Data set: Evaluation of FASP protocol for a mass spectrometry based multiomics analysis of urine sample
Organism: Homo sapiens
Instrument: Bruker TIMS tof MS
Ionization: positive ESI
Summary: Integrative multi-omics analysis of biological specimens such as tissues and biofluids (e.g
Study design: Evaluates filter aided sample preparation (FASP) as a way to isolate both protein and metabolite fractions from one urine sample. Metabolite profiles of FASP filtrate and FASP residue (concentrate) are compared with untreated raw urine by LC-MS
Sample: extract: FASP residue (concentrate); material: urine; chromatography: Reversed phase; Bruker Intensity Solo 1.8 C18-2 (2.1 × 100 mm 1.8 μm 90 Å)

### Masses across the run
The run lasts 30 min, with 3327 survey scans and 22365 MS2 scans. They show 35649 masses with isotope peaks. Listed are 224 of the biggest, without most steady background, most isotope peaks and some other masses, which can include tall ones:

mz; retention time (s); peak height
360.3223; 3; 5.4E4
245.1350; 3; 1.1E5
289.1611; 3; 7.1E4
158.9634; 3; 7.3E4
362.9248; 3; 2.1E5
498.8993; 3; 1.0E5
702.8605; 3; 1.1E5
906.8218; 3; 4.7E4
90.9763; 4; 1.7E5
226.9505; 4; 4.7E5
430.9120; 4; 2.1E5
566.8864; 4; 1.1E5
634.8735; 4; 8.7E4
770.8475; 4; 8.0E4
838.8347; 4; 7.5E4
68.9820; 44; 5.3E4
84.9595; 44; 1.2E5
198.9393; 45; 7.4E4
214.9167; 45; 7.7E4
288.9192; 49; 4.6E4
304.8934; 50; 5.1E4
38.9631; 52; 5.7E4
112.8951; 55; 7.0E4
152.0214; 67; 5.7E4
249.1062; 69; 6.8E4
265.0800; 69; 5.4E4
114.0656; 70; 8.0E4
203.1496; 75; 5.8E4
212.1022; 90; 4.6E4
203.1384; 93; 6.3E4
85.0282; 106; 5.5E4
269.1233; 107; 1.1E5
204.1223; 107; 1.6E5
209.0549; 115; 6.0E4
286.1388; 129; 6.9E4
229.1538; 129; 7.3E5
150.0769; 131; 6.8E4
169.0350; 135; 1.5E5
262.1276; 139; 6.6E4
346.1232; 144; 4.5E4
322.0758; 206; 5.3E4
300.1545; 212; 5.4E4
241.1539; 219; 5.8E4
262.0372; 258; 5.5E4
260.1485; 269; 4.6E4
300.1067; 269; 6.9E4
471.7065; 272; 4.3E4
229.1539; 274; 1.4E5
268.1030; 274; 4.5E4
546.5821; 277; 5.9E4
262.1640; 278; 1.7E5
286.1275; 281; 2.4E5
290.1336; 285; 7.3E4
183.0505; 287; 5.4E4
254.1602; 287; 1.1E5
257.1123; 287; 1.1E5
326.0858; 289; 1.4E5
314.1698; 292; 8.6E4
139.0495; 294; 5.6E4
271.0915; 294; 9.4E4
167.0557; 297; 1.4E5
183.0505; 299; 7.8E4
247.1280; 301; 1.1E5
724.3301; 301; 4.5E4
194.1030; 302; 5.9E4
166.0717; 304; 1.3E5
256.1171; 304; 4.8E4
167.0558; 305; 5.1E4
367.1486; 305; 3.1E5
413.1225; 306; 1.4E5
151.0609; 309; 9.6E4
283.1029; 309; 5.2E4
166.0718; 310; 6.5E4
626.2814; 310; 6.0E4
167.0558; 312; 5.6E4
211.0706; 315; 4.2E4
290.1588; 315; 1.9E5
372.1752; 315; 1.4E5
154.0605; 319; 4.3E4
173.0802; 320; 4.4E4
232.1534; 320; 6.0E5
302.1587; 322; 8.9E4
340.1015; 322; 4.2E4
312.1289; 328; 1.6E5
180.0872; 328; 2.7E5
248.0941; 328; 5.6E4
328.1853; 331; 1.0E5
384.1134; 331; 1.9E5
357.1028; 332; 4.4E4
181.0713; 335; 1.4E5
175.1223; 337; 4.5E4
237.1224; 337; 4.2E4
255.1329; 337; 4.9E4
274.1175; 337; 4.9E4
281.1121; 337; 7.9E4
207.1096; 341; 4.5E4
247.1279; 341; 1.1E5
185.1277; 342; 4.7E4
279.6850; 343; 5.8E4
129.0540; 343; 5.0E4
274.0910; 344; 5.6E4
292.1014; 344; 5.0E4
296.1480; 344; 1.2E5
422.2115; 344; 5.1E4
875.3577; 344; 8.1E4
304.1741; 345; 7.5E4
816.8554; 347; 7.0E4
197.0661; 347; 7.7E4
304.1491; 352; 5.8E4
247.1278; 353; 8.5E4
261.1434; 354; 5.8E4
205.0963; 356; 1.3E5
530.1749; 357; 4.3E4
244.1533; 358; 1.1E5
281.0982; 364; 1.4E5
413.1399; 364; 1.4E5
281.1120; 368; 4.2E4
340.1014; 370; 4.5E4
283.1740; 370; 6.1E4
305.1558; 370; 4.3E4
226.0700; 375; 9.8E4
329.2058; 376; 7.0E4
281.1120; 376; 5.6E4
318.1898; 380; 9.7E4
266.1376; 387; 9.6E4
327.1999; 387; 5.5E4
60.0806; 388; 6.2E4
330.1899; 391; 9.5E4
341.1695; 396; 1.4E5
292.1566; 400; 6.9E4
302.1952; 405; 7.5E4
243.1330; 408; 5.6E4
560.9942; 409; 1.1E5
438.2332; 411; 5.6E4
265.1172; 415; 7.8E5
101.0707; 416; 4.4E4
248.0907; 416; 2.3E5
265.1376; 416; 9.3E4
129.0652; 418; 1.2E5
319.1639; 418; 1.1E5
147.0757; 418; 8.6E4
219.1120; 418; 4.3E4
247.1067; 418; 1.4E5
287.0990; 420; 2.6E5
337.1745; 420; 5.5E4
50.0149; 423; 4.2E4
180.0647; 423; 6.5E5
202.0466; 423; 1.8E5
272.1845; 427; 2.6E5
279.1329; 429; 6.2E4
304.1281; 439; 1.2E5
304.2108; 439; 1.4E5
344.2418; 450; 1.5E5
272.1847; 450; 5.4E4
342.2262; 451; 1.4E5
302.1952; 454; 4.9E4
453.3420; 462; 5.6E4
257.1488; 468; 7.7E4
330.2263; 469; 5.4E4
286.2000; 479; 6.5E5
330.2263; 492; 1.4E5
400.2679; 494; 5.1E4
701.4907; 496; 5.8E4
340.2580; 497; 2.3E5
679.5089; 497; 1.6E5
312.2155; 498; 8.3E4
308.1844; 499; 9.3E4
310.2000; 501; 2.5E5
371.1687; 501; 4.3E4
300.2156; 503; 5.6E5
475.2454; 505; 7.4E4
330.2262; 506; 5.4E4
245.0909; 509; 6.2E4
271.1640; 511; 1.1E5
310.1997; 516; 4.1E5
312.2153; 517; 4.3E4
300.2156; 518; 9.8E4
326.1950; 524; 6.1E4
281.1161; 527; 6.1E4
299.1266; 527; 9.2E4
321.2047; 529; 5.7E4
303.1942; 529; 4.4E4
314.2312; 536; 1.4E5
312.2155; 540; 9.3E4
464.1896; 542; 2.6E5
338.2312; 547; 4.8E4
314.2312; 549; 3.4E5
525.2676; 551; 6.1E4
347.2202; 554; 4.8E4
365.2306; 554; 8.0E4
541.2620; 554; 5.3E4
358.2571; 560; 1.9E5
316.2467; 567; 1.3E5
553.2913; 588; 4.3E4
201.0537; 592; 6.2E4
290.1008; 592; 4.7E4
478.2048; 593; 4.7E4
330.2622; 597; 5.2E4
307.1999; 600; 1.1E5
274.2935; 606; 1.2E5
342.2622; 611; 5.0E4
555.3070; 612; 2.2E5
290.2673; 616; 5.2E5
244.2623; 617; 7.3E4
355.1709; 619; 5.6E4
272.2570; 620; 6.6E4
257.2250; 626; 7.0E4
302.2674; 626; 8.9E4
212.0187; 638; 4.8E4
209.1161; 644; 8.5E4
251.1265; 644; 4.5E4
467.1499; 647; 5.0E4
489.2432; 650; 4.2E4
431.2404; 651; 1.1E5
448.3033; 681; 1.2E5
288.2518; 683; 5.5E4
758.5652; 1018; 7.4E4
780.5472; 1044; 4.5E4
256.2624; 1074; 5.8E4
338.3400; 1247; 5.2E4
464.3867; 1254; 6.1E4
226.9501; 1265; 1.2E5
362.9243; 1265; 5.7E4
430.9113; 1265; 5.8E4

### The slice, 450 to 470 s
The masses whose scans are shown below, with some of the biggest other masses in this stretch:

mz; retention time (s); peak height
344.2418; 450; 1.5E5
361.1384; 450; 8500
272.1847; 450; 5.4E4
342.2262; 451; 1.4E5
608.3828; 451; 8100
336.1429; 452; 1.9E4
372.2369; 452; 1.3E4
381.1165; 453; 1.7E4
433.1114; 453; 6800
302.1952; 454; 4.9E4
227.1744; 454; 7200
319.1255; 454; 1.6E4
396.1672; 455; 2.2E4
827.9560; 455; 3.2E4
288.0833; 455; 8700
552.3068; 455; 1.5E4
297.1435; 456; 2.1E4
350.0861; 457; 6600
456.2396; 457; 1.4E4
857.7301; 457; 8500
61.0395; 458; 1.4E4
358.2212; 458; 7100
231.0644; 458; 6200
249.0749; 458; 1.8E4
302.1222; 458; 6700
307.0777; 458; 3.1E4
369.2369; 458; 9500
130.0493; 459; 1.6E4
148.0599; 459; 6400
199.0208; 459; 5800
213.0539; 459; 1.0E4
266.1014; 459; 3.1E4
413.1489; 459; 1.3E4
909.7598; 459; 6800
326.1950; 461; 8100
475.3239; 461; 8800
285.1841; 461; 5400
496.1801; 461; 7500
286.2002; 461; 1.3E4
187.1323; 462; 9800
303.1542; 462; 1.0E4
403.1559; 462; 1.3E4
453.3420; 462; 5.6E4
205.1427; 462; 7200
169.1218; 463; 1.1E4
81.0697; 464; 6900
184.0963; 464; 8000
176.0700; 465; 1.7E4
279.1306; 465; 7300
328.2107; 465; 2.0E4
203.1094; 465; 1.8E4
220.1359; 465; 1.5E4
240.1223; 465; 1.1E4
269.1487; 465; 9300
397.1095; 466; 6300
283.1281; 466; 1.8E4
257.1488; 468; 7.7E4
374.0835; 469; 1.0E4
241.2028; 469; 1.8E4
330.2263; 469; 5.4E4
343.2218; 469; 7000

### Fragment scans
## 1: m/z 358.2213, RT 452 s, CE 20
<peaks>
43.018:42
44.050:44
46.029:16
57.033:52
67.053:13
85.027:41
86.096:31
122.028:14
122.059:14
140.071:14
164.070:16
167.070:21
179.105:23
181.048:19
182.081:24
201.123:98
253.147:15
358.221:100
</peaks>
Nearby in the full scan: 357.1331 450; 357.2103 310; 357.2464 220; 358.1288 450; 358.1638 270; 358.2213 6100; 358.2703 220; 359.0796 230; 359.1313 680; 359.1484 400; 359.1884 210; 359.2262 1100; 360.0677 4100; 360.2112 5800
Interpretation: acylcarnitine; CAR 11:2;O2; C18H31NO6; [M+H]+. The places of the oxygens and of any double bond are not determined.
Fragment ions:
358.221 precursor
181.048 C9H9O4+
179.105 C11H15O2+ (loss of C7H17NO4)
167.070 C9H11O3+ (loss of C9H21NO3)
164.070 C9H10NO2+
140.071 C7H10NO2+
122.059 C7H8NO+
86.096 C5H12N+
85.027 C4H5O2+
67.053 C5H7+
57.033 C3H5O+
46.029 CH4NO+
44.050 C2H6N+
43.018 C2H3O+

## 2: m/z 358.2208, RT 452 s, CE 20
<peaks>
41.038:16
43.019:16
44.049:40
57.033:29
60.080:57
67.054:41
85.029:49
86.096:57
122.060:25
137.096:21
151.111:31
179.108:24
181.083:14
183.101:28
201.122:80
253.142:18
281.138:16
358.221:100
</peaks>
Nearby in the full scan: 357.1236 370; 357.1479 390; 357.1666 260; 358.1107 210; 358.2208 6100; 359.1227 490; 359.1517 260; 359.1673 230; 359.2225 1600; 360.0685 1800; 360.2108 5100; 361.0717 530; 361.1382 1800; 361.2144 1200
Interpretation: [M+H]+ of CAR 11:2;O2, C18H31NO6 (rule-based lipid annotation).
Fragment ions:
358.221 precursor
281.138 C15H21O5+
253.142 C14H21O4+ (loss of C4H11NO2)
183.101 C10H15O3+ (loss of C8H17NO3)
151.111 C10H15O+
137.096 C9H13O+
122.060 C7H8NO+
86.096 C5H12N+
67.054 C5H7+
60.080 C3H10N+
57.033 C3H5O+
44.049 C2H6N+
41.038 C3H5+

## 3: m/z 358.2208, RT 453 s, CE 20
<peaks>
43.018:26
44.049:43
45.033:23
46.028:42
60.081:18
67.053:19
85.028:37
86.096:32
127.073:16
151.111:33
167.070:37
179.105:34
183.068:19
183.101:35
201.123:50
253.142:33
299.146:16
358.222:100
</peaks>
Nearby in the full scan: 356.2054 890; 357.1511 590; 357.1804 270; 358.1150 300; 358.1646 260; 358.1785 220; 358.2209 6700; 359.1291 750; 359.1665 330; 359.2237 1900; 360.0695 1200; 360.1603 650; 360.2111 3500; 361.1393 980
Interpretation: Level 3: CAR 11:2;O2 | C18H31NO6 | [M+H]+.
Fragment ions:
358.222 precursor
253.142 C14H21O4+ (loss of C4H11NO2)
183.101 C10H15O3+ (loss of C8H17NO3)
183.068 C12H9NO+•
179.105 C11H15O2+ (loss of C7H17NO4)
167.070 C9H11O3+ (loss of C9H21NO3)
151.111 C10H15O+
86.096 C5H12N+
85.028 C4H5O2+
67.053 C5H7+
60.081 C3H10N+
46.028 CH4NO+
45.033 C2H5O+
44.049 C2H6N+
43.018 C2H3O+

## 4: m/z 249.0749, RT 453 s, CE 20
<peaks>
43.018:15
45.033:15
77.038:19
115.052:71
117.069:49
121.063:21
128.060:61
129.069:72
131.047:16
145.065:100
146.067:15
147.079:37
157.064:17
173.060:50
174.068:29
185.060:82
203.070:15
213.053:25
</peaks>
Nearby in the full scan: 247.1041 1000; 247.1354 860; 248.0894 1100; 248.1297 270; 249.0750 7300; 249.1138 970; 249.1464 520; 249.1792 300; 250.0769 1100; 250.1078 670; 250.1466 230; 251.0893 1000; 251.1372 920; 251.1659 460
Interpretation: Ion C13H13O5+, likely [M+H]+ of C13H12O5; structure open.
Fragment ions:
213.053 C13H9O3+ (loss of 2 H2O)
185.060 C12H9O2+ (loss of CH2O2 + H2O)
173.060 C11H9O2+ (loss of C2H4O3)
157.064 C11H9O+ (loss of C2H4O4)
147.079 C10H11O+ (loss of C3H2O4)
145.065 C10H9O+ (loss of C3H4O4)
129.069 C10H9+ (loss of C3H4O5)
121.063 C8H9O+ (loss of C5H4O4)
117.069 C9H9+ (loss of C4H4O5)
77.038 C6H5+ (loss of C7H8O5)
45.033 C2H5O+
43.018 C2H3O+

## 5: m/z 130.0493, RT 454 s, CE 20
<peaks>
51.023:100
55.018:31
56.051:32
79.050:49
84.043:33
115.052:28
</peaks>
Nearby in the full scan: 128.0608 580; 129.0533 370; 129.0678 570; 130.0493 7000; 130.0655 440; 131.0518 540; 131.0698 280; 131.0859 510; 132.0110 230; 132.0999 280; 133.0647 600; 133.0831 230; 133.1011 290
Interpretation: The ion is C5H8NO3+.
Fragment ions:
84.043 C4H6NO+ (loss of CH2O2)
55.018 C3H3O+ (loss of C2H5NO2)
51.023 C4H3+ (loss of CH5NO3)

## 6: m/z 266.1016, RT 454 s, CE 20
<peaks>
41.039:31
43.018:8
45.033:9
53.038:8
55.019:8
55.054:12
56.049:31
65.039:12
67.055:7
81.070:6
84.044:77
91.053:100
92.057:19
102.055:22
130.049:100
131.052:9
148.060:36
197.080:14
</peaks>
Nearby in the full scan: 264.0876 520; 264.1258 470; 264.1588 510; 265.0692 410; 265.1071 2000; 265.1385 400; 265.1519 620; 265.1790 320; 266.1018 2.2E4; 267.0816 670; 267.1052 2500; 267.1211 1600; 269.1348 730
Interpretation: Tentatively N-Phenylacetylglutamic acid, O=C(O)CCC(NC(=O)Cc1ccccc1)C(=O)O or a related isomer (C13H15NO5, [M+H]+).
Chance of each structure for C13H15NO5 [M+H]+:
N-Phenylacetylglutamic acid, O=C(O)CCC(NC(=O)Cc1ccccc1)C(=O)O 37%
something else 63%
Fragment ions:
197.080 C10H13O4+ (loss of C3H3NO)
148.060 C5H10NO4+ (loss of C8H6O)
130.049 C5H8NO3+ (loss of C8H8O2)
102.055 C4H8NO2+ (loss of C9H8O3)
91.053 C7H7+ (loss of C6H9NO5)
84.044 C4H6NO+ (loss of C9H10O4)
81.070 C6H9+ (loss of C7H7NO5)
67.055 C5H7+ (loss of C8H9NO5)
65.039 C5H5+
56.049 C3H6N+
55.054 C4H7+
53.038 C4H5+
45.033 C2H5O+
43.018 C2H3O+
41.039 C3H5+

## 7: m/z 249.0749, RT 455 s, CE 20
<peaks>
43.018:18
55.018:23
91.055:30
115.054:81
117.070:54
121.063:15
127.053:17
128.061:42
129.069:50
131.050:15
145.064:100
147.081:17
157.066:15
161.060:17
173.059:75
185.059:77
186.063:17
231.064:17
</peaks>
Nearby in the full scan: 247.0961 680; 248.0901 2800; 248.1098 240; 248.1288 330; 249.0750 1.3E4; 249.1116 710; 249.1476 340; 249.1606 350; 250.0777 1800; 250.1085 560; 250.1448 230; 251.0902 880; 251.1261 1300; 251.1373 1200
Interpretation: Ion C13H13O5+, likely [M+H]+ of C13H12O5; structure open.
Chance of each structure for C13H12O5 [M+H]+:
O=C1OCC2C1Cc1cc3c(cc1C2O)OCO3 24%
O=C1OCC2C1COC2c1ccc2c(c1)OCO2 9%
O=C1OCC2Cc3c(cc4c(c3O)OCO4)CC12 4%
something else 63%
Fragment ions:
231.064 C13H11O4+ (loss of H2O)
185.059 C12H9O2+ (loss of CH2O2 + H2O)
173.059 C11H9O2+ (loss of C2H4O3)
161.060 C10H9O2+ (loss of C3H4O3)
147.081 C10H11O+ (loss of C3H2O4)
145.064 C10H9O+ (loss of C3H4O4)
129.069 C10H9+ (loss of C3H4O5)
128.061 C10H8+•
127.053 C10H7+ (loss of C3H6O5)
117.070 C9H9+ (loss of C4H4O5)
115.054 C9H7+ (loss of C4H6O5)
55.018 C3H3O+ (loss of C10H10O4)
43.018 C2H3O+

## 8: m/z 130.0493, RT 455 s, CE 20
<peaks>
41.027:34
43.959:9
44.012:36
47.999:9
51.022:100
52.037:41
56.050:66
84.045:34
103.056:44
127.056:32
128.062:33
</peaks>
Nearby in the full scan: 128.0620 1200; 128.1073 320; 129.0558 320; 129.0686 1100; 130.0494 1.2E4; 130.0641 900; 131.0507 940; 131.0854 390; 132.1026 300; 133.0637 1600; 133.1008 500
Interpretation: The ion is C5H8NO3+.

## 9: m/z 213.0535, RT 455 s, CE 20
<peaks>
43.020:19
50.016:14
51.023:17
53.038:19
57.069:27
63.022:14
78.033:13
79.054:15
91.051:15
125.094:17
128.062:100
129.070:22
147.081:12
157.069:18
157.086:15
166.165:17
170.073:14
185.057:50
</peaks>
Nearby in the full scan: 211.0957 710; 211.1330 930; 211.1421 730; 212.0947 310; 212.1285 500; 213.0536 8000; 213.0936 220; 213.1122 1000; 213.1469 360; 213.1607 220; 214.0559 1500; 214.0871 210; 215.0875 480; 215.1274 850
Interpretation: Elutes with scan 4, and together they fit one molecule, C13H12O5, as [M+H]+ there and [M+H-2H2O]+ here. So this ion is probably C13H9O3+.

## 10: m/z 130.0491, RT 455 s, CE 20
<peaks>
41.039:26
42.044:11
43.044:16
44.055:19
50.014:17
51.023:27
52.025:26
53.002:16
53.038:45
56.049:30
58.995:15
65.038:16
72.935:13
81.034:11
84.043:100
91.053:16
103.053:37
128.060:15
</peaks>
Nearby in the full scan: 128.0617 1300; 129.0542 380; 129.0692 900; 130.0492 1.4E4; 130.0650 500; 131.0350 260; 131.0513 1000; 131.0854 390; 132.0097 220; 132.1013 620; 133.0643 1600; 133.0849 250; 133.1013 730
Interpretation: The ion is C5H8NO3+.
Chance of each structure for C5H7NO3 [M+H]+:
Pyroglutamic acid, O=C1CCC(C(=O)O)N1 9%
4-Oxoproline, O=C1CNC(C(=O)O)C1 3%
something else 88%
Fragment ions:
84.043 C4H6NO+ (loss of CH2O2)
56.049 C3H6N+ (loss of C2H2O3)
53.038 C4H5+ (loss of CH3NO3)
53.002 C3HO+ (loss of C2H7NO2)
51.023 C4H3+ (loss of CH5NO3)
41.039 C3H5+ (loss of C2H3NO3)

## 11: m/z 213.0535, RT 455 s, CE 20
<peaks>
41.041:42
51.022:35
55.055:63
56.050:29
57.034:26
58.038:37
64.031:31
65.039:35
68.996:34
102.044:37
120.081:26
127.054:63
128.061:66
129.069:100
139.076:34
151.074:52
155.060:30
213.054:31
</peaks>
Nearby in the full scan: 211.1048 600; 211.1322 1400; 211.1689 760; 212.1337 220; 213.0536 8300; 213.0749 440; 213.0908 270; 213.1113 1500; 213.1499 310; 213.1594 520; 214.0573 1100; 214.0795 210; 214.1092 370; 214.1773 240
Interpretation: Appears at about the same time as scan 4, and the two masses fit one molecule, C13H12O5, as [M+H]+ there and [M+H-2H2O]+ here. From this scan alone: Losses from the precursor: C3H2O3 to 127.054. Fragments with one fitting formula: 127.054 C10H7+, 65.039 C5H5+, 56.050 C3H6N+, 51.022 C4H3+.

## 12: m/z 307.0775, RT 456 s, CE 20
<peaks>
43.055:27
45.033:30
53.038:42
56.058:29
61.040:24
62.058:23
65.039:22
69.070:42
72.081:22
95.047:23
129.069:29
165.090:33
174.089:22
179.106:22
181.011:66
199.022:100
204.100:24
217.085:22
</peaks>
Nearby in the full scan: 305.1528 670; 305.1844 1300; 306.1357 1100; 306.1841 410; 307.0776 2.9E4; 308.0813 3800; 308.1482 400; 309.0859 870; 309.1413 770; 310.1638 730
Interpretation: Fragments with one fitting formula: 129.069 C10H9+, 72.081 C4H10N+, 65.039 C5H5+, 53.038 C4H5+, 45.033 C2H5O+, 43.055 C3H7+.

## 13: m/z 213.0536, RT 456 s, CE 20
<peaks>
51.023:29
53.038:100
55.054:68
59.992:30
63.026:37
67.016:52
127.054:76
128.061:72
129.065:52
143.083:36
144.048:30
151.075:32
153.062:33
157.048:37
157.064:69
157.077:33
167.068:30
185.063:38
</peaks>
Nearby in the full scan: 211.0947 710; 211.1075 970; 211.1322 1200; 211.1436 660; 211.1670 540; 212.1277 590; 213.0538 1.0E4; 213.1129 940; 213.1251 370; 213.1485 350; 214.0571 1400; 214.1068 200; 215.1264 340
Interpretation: Comes out with scan 4, and the two masses fit one molecule, C13H12O5, as [M+H]+ there and [M+H-2H2O]+ here. The ion is then C13H9O3+.

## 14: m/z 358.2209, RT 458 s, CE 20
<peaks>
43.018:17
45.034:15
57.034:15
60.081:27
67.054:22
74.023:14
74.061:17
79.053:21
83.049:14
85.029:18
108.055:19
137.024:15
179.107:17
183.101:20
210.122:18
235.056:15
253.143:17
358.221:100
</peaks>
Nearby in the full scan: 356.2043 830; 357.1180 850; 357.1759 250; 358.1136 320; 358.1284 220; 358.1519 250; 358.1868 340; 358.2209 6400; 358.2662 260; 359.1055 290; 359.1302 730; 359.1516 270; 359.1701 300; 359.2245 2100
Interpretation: [M+H]+ of CAR 11:2;O2, C18H31NO6 (rule-based lipid annotation). The places of the oxygens and of any double bond are not determined.
Fragment ions:
358.221 precursor
253.143 C14H21O4+ (loss of C4H11NO2)
183.101 C10H15O3+ (loss of C8H17NO3)
137.024 C7H5O3+
83.049 C5H7O+
79.053 C6H7+
74.023 C2H4NO2+
67.054 C5H7+
60.081 C3H10N+
57.034 C3H5O+
45.034 C2H5O+
43.018 C2H3O+

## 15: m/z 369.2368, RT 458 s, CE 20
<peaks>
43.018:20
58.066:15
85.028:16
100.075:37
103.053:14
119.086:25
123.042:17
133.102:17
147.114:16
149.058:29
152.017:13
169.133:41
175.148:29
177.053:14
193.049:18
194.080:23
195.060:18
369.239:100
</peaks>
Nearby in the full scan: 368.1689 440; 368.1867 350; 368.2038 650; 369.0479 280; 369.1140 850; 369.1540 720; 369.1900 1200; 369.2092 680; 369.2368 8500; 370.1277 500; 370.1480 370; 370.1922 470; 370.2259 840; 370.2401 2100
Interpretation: Best ion formula, uncertain: C19H33N2O5+. This scan alone may not settle the call.
Fragment ions:
369.239 precursor
194.080 C10H12NO3+ (loss of C9H21NO2)
193.049 C10H9O4+
175.148 C13H19+ (loss of C6H14N2O5)
169.133 C9H17N2O+
149.058 C9H9O2+
103.053 C8H7+
100.075 C5H10NO+
85.028 C4H5O2+
58.066 C3H8N+
43.018 C2H3O+

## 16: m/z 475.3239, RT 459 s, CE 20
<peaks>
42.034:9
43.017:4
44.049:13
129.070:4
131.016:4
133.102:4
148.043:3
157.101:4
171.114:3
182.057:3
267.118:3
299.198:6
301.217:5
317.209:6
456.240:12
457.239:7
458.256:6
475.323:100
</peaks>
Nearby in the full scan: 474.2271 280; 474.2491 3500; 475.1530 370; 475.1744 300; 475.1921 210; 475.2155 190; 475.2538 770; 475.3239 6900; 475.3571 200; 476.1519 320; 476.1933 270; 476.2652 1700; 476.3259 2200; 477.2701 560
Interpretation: Fragments with one fitting formula: 157.101 C12H13+, 44.049 C2H6N+, 43.017 C2H3O+, 42.034 C2H4N+.

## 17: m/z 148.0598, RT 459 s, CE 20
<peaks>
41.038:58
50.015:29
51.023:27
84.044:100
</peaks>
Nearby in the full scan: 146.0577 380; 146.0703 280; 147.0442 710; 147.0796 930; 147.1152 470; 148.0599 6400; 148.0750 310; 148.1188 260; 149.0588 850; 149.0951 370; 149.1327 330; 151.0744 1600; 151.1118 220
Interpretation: Appears at about the same time as scan 6, whose fragments include this mass, so it may be a piece broken off in the ion source. Without that clue: Tentatively glutamic acid, NC(CCC(=O)O)C(=O)O or a related isomer (C5H9NO4, [M+H]+).
Chance of each structure for C5H9NO4 [M+H]+:
glutamic acid, NC(CCC(=O)O)C(=O)O 32%
something else 68%
Fragment ions:
84.044 C4H6NO+ (loss of CH2O2 + H2O)
51.023 C4H3+
50.015 C4H2+•
41.038 C3H5+ (loss of C2H5NO4)

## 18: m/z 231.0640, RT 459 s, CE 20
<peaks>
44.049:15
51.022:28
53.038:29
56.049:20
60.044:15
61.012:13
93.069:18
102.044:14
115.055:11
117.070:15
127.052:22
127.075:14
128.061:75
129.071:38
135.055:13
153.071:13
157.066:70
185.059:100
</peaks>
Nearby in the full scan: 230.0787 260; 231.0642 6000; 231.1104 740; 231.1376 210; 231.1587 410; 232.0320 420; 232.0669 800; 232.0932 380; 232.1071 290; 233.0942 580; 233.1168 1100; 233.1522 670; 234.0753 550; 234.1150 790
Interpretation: Appears at about the same time as scan 7, whose fragments include this mass, so it may be a piece formed before the scan. Without that clue: The ion is C13H11O4+.

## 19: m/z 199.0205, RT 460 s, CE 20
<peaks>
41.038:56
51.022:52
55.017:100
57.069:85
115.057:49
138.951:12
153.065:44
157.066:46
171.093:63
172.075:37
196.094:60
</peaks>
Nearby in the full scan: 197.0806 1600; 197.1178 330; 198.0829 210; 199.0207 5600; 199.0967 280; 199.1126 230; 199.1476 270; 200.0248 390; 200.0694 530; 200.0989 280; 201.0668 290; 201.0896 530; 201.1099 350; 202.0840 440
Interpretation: Fragments with one fitting formula: 41.038 C3H5+.

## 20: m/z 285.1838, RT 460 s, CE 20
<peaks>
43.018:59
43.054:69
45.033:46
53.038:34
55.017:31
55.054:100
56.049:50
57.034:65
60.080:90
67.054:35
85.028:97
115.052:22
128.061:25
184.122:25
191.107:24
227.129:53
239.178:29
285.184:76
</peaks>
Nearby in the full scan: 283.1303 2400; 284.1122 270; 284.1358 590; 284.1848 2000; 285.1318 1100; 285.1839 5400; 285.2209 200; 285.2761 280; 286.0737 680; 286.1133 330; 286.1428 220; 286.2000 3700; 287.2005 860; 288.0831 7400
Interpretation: Losses from the precursor: CH2O2 to 239.178. Fragments with one fitting formula: 85.028 C4H5O2+, 67.054 C5H7+, 60.080 C3H10N+, 57.034 C3H5O+, 55.054 C4H7+, 43.054 C3H7+. Often a marker: 85.028 (the acylcarnitine marker); isomers are possible.

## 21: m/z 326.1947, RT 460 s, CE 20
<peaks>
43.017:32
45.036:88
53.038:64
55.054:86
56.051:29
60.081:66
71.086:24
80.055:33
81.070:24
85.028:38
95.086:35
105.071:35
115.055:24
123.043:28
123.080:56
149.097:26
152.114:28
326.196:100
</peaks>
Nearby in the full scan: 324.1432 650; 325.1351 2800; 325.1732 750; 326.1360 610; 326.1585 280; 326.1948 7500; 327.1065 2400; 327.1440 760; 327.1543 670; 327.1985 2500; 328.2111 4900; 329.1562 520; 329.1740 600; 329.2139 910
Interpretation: Level 3: CAR 10:3;O | C17H27NO5 | [M+H]+.
Fragment ions:
326.196 precursor
123.080 C8H11O+
123.043 C7H7O2+
95.086 C7H11+
85.028 C4H5O2+
81.070 C6H9+
60.081 C3H10N+
55.054 C4H7+
53.038 C4H5+
43.017 C2H3O+

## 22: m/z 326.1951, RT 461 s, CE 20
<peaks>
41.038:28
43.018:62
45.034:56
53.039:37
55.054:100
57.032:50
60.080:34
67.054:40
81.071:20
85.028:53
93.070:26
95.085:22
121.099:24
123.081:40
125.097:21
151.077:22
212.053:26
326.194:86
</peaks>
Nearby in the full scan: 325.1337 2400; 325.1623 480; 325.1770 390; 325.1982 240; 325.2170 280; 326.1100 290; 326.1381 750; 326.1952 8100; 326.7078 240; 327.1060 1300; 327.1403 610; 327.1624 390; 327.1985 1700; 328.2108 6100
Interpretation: CAR 10:3;O, C17H27NO5, [M+H]+; acylcarnitine by its class-specific fragments.
Fragment ions:
326.194 precursor
123.081 C8H11O+
95.085 C7H11+
93.070 C7H9+
85.028 C4H5O2+
67.054 C5H7+
60.080 C3H10N+
55.054 C4H7+
53.039 C4H5+
45.034 C2H5O+
43.018 C2H3O+
41.038 C3H5+

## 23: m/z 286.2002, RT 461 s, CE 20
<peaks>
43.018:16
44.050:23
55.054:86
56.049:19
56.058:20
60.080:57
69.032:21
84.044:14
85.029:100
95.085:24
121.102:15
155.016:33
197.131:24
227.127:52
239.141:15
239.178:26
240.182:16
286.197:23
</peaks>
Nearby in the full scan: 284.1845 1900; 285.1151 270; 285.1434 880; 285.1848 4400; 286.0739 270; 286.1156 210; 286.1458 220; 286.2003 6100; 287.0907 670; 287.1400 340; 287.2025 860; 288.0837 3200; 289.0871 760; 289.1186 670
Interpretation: [M+H]+ of CAR 8:1, C15H27NO4 (rule-based lipid annotation).
Fragment ions:
286.197 precursor
227.127 C12H19O4+ (loss of C3H9N)
197.131 C15H17+
95.085 C7H11+ (loss of C8H17NO4)
85.029 C4H5O2+
84.044 C4H6NO+
60.080 C3H10N+
56.049 C3H6N+
55.054 C4H7+
44.050 C2H6N+
43.018 C2H3O+

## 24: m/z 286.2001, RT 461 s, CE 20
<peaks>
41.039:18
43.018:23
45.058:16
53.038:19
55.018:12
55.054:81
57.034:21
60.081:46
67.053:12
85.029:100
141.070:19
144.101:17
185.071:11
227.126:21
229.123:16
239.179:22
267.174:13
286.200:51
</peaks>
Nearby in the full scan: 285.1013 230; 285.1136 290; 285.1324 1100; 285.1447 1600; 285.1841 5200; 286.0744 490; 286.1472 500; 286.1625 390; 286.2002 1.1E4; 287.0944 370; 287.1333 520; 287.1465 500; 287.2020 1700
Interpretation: acylcarnitine; CAR 8:1; C15H27NO4; [M+H]+.
Fragment ions:
286.200 precursor
227.126 C12H19O4+ (loss of C3H9N)
144.101 C7H14NO2+ (loss of C8H14O2)
141.070 C11H9+
85.029 C4H5O2+
67.053 C5H7+
60.081 C3H10N+
57.034 C3H5O+
55.054 C4H7+
55.018 C3H3O+
53.038 C4H5+
43.018 C2H3O+
41.039 C3H5+

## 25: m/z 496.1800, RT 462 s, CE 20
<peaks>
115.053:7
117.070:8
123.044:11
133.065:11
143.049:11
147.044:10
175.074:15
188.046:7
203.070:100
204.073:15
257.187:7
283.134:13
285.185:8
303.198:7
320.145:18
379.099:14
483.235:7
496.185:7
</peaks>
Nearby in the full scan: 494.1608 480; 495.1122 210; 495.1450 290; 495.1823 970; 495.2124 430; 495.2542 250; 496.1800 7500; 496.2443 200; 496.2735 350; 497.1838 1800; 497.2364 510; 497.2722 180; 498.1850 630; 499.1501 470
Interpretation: Best ion formula, uncertain: C23H30NO11+. This scan alone may not settle the call.
Fragment ions:
285.185 C19H25O2+
283.134 C21H17N+•
203.070 C12H11O3+
175.074 C11H11O2+
147.044 C9H7O2+
143.049 C10H7O+
133.065 C9H9O+
123.044 C7H7O2+
117.070 C9H9+
115.053 C9H7+

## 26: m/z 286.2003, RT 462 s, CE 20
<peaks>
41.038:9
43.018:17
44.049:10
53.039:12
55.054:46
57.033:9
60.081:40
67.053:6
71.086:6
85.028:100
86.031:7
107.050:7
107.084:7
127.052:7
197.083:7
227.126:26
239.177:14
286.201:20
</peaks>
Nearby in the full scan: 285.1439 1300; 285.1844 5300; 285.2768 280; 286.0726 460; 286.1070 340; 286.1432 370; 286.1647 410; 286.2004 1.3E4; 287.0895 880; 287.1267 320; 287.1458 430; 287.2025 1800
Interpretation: Lipid: CAR 8:1 (C15H27NO4, [M+H]+).
Fragment ions:
286.201 precursor
227.126 C12H19O4+ (loss of C3H9N)
85.028 C4H5O2+
71.086 C5H11+
67.053 C5H7+
60.081 C3H10N+
57.033 C3H5O+
55.054 C4H7+
53.039 C4H5+
44.049 C2H6N+
43.018 C2H3O+
41.038 C3H5+

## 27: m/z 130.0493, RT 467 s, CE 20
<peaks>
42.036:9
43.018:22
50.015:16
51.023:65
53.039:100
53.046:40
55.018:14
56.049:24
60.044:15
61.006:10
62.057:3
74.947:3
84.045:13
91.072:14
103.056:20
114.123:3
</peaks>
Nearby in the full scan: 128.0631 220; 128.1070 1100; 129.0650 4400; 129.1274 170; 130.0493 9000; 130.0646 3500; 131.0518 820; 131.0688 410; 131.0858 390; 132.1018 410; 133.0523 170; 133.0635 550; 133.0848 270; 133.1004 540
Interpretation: The ion is C5H8NO3+.
Fragment ions:
84.045 C4H6NO+ (loss of CH2O2)
60.044 C2H6NO+ (loss of C3H2O2)
56.049 C3H6N+ (loss of C2H2O3)
55.018 C3H3O+ (loss of C2H5NO2)
53.039 C4H5+ (loss of CH3NO3)
51.023 C4H3+ (loss of CH5NO3)
50.015 C4H2+•
43.018 C2H3O+ (loss of C3H5NO2)

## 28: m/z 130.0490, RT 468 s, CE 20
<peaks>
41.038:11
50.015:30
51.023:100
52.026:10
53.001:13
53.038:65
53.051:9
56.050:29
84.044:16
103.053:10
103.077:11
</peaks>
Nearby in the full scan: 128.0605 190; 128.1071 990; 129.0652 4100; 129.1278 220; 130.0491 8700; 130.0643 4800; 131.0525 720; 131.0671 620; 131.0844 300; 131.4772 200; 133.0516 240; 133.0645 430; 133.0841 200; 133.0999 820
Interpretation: Ion C5H8NO3+, likely [M+H]+ of C5H7NO3; structure open.
Fragment ions:
84.044 C4H6NO+ (loss of CH2O2)
56.050 C3H6N+ (loss of C2H2O3)
53.038 C4H5+ (loss of CH3NO3)
53.001 C3HO+ (loss of C2H7NO2)
51.023 C4H3+ (loss of CH5NO3)
50.015 C4H2+•
41.038 C3H5+ (loss of C2H3NO3)

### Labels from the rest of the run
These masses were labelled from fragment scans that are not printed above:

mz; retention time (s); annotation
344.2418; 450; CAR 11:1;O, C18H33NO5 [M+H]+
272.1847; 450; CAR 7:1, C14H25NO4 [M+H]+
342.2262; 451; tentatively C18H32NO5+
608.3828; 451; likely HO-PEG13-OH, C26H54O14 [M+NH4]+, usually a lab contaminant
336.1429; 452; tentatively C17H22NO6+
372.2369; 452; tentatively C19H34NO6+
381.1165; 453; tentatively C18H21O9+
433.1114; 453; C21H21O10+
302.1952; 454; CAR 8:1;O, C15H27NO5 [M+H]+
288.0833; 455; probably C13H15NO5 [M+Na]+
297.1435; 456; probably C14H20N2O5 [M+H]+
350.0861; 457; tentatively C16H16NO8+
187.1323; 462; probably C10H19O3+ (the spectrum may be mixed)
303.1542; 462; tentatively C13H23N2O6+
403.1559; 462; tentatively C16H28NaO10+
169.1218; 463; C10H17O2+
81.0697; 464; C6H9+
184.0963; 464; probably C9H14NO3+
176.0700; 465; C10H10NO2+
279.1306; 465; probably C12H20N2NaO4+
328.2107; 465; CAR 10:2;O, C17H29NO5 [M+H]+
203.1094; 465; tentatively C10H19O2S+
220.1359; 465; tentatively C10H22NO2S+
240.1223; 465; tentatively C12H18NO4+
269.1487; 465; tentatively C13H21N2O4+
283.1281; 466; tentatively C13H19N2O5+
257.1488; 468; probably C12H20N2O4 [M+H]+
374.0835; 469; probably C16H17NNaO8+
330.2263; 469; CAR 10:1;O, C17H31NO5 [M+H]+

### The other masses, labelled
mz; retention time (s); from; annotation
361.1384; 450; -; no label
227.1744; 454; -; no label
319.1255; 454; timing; probably [M+Na]+ of the molecule that gives 297.1435 (C14H20N2O5)
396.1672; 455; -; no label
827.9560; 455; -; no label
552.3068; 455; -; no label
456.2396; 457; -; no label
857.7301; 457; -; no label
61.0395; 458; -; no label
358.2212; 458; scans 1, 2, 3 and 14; CAR 11:2;O2, C18H31NO6 [M+H]+
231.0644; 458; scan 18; probably C13H11O4+
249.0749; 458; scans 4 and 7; probably C13H12O5 [M+H]+
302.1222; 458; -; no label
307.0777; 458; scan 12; no label
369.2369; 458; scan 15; tentatively C19H33N2O5+
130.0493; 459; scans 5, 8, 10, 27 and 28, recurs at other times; probably C5H7NO3 [M+H]+ (perhaps background, or a peak's tail)
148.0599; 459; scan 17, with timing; tentatively glutamic acid or an isomer, C5H9NO4 [M+H]+, though it may just be an in-source fragment of the molecule that gives 266.1014 (tentatively N-Phenylacetylglutamic acid or an isomer)
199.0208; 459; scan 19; no label
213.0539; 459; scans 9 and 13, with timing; probably [M+H-2H2O]+ of the molecule that gives 249.0749 (C13H12O5)
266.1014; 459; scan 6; tentatively N-Phenylacetylglutamic acid or an isomer, C13H15NO5 [M+H]+
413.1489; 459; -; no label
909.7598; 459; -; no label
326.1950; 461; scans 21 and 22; CAR 10:3;O, C17H27NO5 [M+H]+
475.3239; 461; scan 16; no label
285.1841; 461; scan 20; no label
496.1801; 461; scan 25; tentatively C23H30NO11+
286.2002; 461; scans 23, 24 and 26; CAR 8:1, C15H27NO4 [M+H]+
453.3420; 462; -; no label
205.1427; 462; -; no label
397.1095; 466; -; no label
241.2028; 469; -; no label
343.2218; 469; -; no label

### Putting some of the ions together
- At 456 s, 2 masses probably come from one molecule, C14H20N2O5: 297.1435 [M+H]+ and 319.1255 [M+Na]+.
- At 458 s, 2 masses probably come from one molecule, C13H12O5: 249.0749 [M+H]+ and 213.0539 [M+H-2H2O]+.